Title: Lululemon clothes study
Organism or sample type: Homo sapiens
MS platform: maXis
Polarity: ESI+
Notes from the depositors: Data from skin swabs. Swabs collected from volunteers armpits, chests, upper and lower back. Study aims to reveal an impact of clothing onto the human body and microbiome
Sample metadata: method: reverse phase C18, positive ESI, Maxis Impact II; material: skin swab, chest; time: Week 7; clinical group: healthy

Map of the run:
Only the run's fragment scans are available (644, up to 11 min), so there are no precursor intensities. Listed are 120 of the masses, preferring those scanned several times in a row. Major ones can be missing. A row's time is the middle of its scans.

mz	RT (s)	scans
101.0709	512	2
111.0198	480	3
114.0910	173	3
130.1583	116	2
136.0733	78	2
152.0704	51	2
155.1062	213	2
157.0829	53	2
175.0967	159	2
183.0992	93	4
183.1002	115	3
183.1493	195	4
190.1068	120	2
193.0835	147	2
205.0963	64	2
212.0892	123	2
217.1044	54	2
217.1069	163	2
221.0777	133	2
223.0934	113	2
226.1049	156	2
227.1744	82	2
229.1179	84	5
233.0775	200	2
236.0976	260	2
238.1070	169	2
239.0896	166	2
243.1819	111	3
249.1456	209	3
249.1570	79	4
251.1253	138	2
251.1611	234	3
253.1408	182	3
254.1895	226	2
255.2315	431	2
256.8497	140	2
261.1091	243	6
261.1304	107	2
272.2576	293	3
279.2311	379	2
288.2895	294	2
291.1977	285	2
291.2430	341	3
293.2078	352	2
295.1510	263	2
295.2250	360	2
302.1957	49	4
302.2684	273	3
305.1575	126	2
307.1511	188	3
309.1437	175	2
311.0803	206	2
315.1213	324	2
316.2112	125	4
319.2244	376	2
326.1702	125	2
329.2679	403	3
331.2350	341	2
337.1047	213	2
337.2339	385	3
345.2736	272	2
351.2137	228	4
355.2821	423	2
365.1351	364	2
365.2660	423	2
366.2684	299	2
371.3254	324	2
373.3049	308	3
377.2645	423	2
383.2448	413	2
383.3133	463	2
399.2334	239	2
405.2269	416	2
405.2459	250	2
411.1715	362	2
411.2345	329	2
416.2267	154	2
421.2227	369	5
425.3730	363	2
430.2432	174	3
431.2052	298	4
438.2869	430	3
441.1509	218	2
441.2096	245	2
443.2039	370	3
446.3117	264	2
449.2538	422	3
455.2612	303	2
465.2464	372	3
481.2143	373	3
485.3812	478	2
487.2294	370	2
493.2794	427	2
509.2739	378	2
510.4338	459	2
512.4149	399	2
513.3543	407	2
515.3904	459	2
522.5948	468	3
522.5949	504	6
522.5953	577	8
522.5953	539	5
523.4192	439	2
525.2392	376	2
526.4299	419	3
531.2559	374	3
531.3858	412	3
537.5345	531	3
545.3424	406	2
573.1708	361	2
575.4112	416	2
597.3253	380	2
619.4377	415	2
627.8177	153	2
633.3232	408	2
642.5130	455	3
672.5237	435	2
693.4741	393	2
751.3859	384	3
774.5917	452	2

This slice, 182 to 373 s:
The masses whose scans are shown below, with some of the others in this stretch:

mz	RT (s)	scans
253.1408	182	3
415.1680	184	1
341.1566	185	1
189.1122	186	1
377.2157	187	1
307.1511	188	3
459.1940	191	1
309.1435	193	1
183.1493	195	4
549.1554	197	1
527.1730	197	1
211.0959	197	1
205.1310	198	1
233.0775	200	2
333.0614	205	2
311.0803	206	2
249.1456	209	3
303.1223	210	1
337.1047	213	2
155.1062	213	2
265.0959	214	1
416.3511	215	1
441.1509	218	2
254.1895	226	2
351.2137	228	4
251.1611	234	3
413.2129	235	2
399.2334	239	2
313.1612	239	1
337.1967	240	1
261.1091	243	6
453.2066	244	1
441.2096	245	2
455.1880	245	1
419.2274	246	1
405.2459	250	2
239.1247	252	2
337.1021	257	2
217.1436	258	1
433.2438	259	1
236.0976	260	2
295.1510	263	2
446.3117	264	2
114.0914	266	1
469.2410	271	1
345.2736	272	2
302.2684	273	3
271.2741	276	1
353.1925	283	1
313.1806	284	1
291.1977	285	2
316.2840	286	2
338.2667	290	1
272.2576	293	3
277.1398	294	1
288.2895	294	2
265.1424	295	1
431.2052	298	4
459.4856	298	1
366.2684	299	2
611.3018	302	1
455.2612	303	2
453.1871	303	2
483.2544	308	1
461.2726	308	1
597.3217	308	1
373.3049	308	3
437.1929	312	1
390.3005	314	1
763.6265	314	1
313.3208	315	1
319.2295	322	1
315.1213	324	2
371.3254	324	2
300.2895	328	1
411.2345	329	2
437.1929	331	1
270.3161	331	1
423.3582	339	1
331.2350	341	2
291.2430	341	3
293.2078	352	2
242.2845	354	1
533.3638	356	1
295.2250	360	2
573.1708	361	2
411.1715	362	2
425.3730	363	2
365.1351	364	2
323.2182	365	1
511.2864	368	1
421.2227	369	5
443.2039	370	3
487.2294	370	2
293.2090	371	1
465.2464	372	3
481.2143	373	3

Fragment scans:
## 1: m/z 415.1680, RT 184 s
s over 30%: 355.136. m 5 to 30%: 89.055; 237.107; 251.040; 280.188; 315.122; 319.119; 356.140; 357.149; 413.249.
Tentative formulas, best first: C22H27N2O4S+ 0.32.

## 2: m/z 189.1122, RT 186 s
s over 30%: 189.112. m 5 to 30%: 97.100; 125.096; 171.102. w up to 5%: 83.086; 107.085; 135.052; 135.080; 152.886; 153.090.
Level 3: C9H16O4 | [M+H]+ | Azelaic acid or isomer | O=C(O)CCCCCCCC(=O)O Shorthand FA 9:1;O2.
Peaks: 189.112 = C9H17O4+ (precursor); 171.102 = C9H15O3+ (H2O lost); 153.090 = C9H13O2+ (2 H2O lost); 135.080 = C9H11O+ (3 H2O lost); 125.096 = C8H13O+ (CH2O2 + H2O lost); 107.085 = C8H11+; 97.100 = C7H13+ (C2H4O4 lost); 83.086 = C6H11+ (C3H6O4 lost)

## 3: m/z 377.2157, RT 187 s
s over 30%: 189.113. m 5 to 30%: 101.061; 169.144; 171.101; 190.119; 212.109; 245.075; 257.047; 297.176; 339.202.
Appears at about the same time as scan 2, and the two masses fit one molecule, C9H16O4, as [M+H]+ there and [2M+H]+ here. The ion is then C18H33O8+.

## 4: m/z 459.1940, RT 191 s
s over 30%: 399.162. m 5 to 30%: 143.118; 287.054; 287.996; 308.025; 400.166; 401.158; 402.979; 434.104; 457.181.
Tentative formulas, best first: C24H31N2O5S+ 0.09.

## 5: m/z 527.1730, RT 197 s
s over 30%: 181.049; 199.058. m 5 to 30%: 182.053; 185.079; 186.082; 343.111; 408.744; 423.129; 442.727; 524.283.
Likely formula C24H30O13 ([M+H]+, ion C24H31O13+). A better scan would help confirm this. (p = 0.79).
Structure candidates for C24H30O13 [M+H]+, most likely first: COc1cc(C(=O)OCC2OC(Oc3cc(OC)c(OC)c(OC)c3)C(O)C(O)C2O)cc(OC)c1O, p=0.17; not listed, p=0.83
Peaks: 423.129 = C20H23O10+ (C4H8O3 lost); 185.079 = C9H13O4+; 181.049 = C9H9O4+

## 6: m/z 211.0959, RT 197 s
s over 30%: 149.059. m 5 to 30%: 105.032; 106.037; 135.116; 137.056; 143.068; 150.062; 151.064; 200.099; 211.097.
[M+H]+ of C11H14O4, probably 2-(2-Hydroxyethoxy)ethyl benzoate, O=C(OCCOCCO)c1ccccc1. (p = 0.76). Likely class: Benzene and substituted derivatives. A better scan would help confirm this.
Structure candidates for C11H14O4 [M+H]+, most likely first: 2-(2-Hydroxyethoxy)ethyl benzoate, O=C(OCCOCCO)c1ccccc1, p=0.76; not listed, p=0.24
Peaks: 211.097 = C11H15O4+ (precursor); 149.059 = C9H9O2+ (piece *CCOC(=O)c1ccccc1); 105.032 = C7H5O+ benzoyl

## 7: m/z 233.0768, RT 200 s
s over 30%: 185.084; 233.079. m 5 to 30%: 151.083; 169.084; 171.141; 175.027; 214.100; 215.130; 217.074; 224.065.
Comes out with scan 6, and together they fit one molecule, C11H14O4, as [M+H]+ there and [M+Na]+ here. That would make the ion C11H14NaO4+.

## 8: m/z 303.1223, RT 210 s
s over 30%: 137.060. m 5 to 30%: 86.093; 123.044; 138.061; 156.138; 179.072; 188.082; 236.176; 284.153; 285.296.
Best ion formula, uncertain: C17H19O5+. (p = 0.84).
Peaks: 179.072 = C10H11O3+ (C7H8O2 lost); 137.060 = C8H9O2+ (C9H10O3 lost); 123.044 = C7H7O2+ (C10H12O3 lost)

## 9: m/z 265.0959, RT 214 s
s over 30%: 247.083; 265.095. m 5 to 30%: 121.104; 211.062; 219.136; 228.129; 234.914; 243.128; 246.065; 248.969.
Best ion formula, uncertain: C16H13N2O2+. A better scan would help confirm this.

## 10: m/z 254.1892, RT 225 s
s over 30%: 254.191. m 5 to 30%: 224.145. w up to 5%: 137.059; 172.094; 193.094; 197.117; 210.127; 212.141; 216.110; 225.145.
Best ion formula, uncertain: C18H24N+.

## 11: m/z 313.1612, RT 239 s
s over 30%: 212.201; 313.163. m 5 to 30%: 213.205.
Best ion formula, uncertain: C14H26NaO6+. This ion alone may not settle the call. Much of the strong signal is not assigned to this ion.

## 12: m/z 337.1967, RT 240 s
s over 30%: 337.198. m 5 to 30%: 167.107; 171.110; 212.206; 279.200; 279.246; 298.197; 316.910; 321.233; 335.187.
Best ion formula, uncertain: C15H25N6O3+. A better scan would help confirm this.

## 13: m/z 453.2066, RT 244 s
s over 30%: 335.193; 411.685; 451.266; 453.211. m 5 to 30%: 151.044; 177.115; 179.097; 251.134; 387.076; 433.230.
Best ion formula, uncertain: C21H34NaO9+. This ion alone may not settle the call. Much of the strong signal is not assigned to this ion.

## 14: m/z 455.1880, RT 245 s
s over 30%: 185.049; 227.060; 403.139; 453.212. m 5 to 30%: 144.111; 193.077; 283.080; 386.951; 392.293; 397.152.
Ion formula C20H32NaO10+; adduct and structure open. This ion alone may not settle the call. Much of the strong signal is not assigned to this ion.

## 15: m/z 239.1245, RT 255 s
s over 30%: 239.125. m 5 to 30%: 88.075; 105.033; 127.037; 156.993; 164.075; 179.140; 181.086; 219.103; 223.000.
Best ion formula, uncertain: C13H19O4+. A better scan would help confirm this.

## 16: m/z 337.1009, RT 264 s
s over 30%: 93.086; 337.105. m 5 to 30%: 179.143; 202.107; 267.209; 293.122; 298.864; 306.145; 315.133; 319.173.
Best ion formula, uncertain: C18H18NaO5+. This ion alone may not settle the call. Much of the strong signal is not assigned to this ion.

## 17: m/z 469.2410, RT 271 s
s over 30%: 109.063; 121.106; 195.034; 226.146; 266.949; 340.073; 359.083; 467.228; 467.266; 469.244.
Best ion formula, uncertain: C22H38NaO9+. This ion alone may not settle the call. Much of the strong signal is not assigned to this ion.

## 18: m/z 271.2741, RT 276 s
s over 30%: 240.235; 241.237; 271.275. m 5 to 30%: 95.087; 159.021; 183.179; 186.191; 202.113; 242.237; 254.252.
[M+H]+ of C16H34N2O; a weak lead is putrescine-C12:0, CCCCCCCCCCCC(=O)NCCCCN or something close to it.

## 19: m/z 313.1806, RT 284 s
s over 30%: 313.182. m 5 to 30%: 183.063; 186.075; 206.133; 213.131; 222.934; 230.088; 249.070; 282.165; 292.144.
Best ion formula, uncertain: C15H30NaO3S+. This ion alone may not settle the call.

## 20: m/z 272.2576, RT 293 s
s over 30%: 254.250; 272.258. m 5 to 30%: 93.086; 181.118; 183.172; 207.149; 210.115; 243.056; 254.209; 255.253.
Best ion formula, uncertain: C16H34NO2+. Much of the strong signal is not assigned to this ion.

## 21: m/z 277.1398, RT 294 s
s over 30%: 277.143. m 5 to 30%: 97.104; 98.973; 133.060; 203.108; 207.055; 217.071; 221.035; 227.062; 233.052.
Ion formula C14H22NaO4+; adduct and structure open. This ion alone may not settle the call. Much of the strong signal is not assigned to this ion.

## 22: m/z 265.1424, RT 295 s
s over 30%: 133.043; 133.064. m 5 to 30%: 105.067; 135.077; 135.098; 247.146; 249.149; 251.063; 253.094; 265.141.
Best ion formula, uncertain: C15H21O4+. A better scan would help confirm this. Much of the strong signal is not assigned to this ion.

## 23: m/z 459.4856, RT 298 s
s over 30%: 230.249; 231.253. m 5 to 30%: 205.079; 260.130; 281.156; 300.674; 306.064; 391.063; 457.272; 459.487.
Best ion formula, uncertain: C28H63N2O2+. A better scan would help confirm this. Much of the strong signal is not assigned to this ion.

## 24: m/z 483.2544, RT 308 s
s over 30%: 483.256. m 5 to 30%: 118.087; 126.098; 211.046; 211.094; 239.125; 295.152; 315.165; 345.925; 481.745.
Best ion formula, uncertain: C23H40NaO9+. This ion alone may not settle the call.

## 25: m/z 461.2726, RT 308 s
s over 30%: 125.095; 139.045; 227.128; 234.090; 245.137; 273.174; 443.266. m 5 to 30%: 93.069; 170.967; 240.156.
Best ion formula, uncertain: C23H41O9+. A better scan would help confirm this. Much of the strong signal is not assigned to this ion.

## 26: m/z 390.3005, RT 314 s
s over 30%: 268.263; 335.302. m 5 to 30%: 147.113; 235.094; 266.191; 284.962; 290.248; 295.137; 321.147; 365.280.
Best ion formula, uncertain: C24H40NO3+. Much of the strong signal is not assigned to this ion.

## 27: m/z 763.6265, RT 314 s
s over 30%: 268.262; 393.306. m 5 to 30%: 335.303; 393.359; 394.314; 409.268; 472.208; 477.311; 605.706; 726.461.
Best ion formula, uncertain: C42H84N4NaO6+. A better scan would help confirm this.

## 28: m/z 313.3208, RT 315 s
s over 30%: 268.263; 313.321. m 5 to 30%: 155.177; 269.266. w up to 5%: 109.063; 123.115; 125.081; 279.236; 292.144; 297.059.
Likely formula C19H40N2O ([M+H]+, ion C19H41N2O+). A better scan would help confirm this. (p = 0.75).
Peaks: 313.321 = C19H41N2O+ (precursor); 268.263 = C17H34NO+ (C2H7N lost); 123.115 = C9H15+

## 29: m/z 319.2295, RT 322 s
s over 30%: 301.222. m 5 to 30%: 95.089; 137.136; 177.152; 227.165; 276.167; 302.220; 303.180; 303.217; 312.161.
Mass differences fit H2O to 301.222.

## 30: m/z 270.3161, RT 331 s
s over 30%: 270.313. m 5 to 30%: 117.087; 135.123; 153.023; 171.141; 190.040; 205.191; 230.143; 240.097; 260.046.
Best ion formula, uncertain: C18H40N+. A better scan would help confirm this. Much of the strong signal is not assigned to this ion.

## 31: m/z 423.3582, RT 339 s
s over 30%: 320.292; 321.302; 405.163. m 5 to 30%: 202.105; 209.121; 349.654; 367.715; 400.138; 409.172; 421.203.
Best ion formula, uncertain: C25H47N2O3+. A better scan would help confirm this. Much of the strong signal is not assigned to this ion.

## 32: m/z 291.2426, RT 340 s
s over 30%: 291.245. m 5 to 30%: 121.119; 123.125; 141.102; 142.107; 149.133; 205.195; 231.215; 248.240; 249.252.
Ion formula C18H31N2O+; adduct and structure open. A better scan would help confirm this.

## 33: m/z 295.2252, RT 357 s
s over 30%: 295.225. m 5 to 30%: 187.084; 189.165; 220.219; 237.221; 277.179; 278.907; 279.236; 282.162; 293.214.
Ion formula C18H31O3+; adduct and structure open. A better scan would help confirm this.

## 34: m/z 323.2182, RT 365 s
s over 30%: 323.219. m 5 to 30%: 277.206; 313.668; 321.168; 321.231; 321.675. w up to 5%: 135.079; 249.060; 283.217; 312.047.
Ion formula C17H32NaO4+; adduct and structure open. This ion alone may not settle the call.

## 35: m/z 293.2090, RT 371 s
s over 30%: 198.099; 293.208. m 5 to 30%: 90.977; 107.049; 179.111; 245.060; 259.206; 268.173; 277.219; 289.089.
Best ion formula, uncertain: C16H30NaO3+. This ion alone may not settle the call. Much of the strong signal is not assigned to this ion.

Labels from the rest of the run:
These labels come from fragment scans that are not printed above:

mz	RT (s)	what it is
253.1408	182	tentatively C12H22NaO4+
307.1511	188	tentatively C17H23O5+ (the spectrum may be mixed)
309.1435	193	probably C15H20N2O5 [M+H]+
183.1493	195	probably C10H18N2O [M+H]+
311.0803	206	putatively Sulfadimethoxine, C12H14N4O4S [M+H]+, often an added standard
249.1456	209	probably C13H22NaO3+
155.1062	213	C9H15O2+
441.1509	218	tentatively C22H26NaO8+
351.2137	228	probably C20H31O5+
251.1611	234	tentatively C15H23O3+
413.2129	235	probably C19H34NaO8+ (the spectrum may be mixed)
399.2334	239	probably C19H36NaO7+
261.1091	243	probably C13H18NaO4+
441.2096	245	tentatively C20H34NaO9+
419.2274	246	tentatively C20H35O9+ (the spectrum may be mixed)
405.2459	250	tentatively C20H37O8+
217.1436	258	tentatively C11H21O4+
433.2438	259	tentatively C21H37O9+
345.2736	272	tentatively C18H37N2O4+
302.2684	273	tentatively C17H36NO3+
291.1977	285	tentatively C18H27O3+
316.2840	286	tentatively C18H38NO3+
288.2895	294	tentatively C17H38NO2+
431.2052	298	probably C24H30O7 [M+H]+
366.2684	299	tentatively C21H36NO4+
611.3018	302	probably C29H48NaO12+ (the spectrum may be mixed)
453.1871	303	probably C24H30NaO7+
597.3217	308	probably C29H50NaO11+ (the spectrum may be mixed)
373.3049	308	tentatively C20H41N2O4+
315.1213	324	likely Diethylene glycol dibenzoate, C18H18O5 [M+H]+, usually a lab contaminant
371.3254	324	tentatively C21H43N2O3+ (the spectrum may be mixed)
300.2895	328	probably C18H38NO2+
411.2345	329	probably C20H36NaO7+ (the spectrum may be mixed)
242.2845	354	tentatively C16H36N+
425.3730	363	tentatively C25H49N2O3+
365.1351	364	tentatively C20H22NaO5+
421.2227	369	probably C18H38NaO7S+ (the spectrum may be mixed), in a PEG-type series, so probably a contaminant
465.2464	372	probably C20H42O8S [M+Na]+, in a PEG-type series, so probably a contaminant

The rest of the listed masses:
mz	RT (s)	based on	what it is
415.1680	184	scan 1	unassigned
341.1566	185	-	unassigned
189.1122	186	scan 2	tentatively Azelaic acid or an isomer, C9H16O4 [M+H]+
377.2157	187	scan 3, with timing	probably [2M+H]+ of the molecule that gives 189.1122 (tentatively Azelaic acid or an isomer)
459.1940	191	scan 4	unassigned
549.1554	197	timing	probably [M+Na]+ of the molecule that gives 527.1730 (C24H30O13)
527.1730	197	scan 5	probably C24H30O13 [M+H]+
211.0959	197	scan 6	likely 2-(2-Hydroxyethoxy)ethyl benzoate, C11H14O4 [M+H]+, usually a lab contaminant
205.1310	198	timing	probably [M+Na]+ of the molecule that gives 183.1493 (C10H18N2O)
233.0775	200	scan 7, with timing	probably [M+Na]+ of the molecule that gives 211.0959 (likely 2-(2-Hydroxyethoxy)ethyl benzoate), usually a lab contaminant
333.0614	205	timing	probably [M+Na]+ of the molecule that gives 311.0803 (putatively Sulfadimethoxine), often an added standard
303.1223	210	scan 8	tentatively C17H19O5+
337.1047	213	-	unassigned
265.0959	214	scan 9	tentatively C16H13N2O2+
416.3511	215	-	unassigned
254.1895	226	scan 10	tentatively C18H24N+
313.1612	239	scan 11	tentatively C14H26NaO6+ (the spectrum may be mixed)
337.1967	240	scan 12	tentatively C15H25N6O3+
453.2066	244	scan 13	tentatively C21H34NaO9+ (the spectrum may be mixed)
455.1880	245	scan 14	probably C20H32NaO10+ (the spectrum may be mixed)
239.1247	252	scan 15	tentatively C13H19O4+
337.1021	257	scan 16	tentatively C18H18NaO5+ (the spectrum may be mixed)
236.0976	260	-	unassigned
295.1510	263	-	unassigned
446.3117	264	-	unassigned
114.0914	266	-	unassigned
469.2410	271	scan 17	tentatively C22H38NaO9+ (the spectrum may be mixed)
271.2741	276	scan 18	tentatively putrescine-C12:0 or an isomer, C16H34N2O [M+H]+
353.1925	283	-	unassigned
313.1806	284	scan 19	tentatively C15H30NaO3S+
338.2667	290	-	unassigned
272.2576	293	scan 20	tentatively C16H34NO2+ (the spectrum may be mixed)
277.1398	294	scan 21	probably C14H22NaO4+ (the spectrum may be mixed)
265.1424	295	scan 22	tentatively C15H21O4+ (the spectrum may be mixed)
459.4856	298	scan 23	tentatively C28H63N2O2+ (the spectrum may be mixed)
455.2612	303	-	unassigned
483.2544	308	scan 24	tentatively C23H40NaO9+
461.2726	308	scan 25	tentatively C23H41O9+ (the spectrum may be mixed)
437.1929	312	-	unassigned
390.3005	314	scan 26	tentatively C24H40NO3+ (the spectrum may be mixed)
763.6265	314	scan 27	tentatively C42H84N4NaO6+
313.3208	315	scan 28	probably C19H40N2O [M+H]+
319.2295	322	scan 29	unassigned
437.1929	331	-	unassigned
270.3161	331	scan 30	tentatively C18H40N+ (the spectrum may be mixed)
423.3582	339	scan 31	tentatively C25H47N2O3+ (the spectrum may be mixed)
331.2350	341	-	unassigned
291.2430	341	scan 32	probably C18H31N2O+
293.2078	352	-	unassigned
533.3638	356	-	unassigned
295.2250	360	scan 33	probably C18H31O3+
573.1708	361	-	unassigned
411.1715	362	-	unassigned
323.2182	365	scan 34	probably C17H32NaO4+
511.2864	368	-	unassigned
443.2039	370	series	probably a PEG-type polymer or detergent, one of a series with steps of C2H4O
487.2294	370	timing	probably [M+2Na-H]+ of the molecule that gives 465.2464 (C20H42O8S), in a PEG-type series, so probably a contaminant
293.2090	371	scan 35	tentatively C16H30NaO3+ (the spectrum may be mixed)
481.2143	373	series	probably a PEG-type polymer or detergent, one of a series with steps of C2H4O

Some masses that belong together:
- At 186 s, 2 masses probably come from one molecule, tentatively Azelaic acid or an isomer (C9H16O4): 189.1122 [M+H]+ and 377.2157 [2M+H]+.
- At 195 s, 2 masses probably come from one molecule, C10H18N2O: 183.1493 [M+H]+ and 205.1310 [M+Na]+.
- At 197 s, 2 masses probably come from one molecule, C24H30O13: 527.1730 [M+H]+ and 549.1554 [M+Na]+.
- At 197 s, 2 masses probably come from one molecule, likely 2-(2-Hydroxyethoxy)ethyl benzoate (C11H14O4), usually a lab contaminant: 211.0959 [M+H]+ and 233.0775 [M+Na]+.
- At 206 s, 2 masses probably come from one molecule, putatively Sulfadimethoxine (C12H14N4O4S), often an added standard: 311.0803 [M+H]+ and 333.0614 [M+Na]+.
- At 372 s, 2 masses probably come from one molecule, C20H42O8S, in a PEG-type series, so probably a contaminant: 465.2464 [M+Na]+ and 487.2294 [M+2Na-H]+.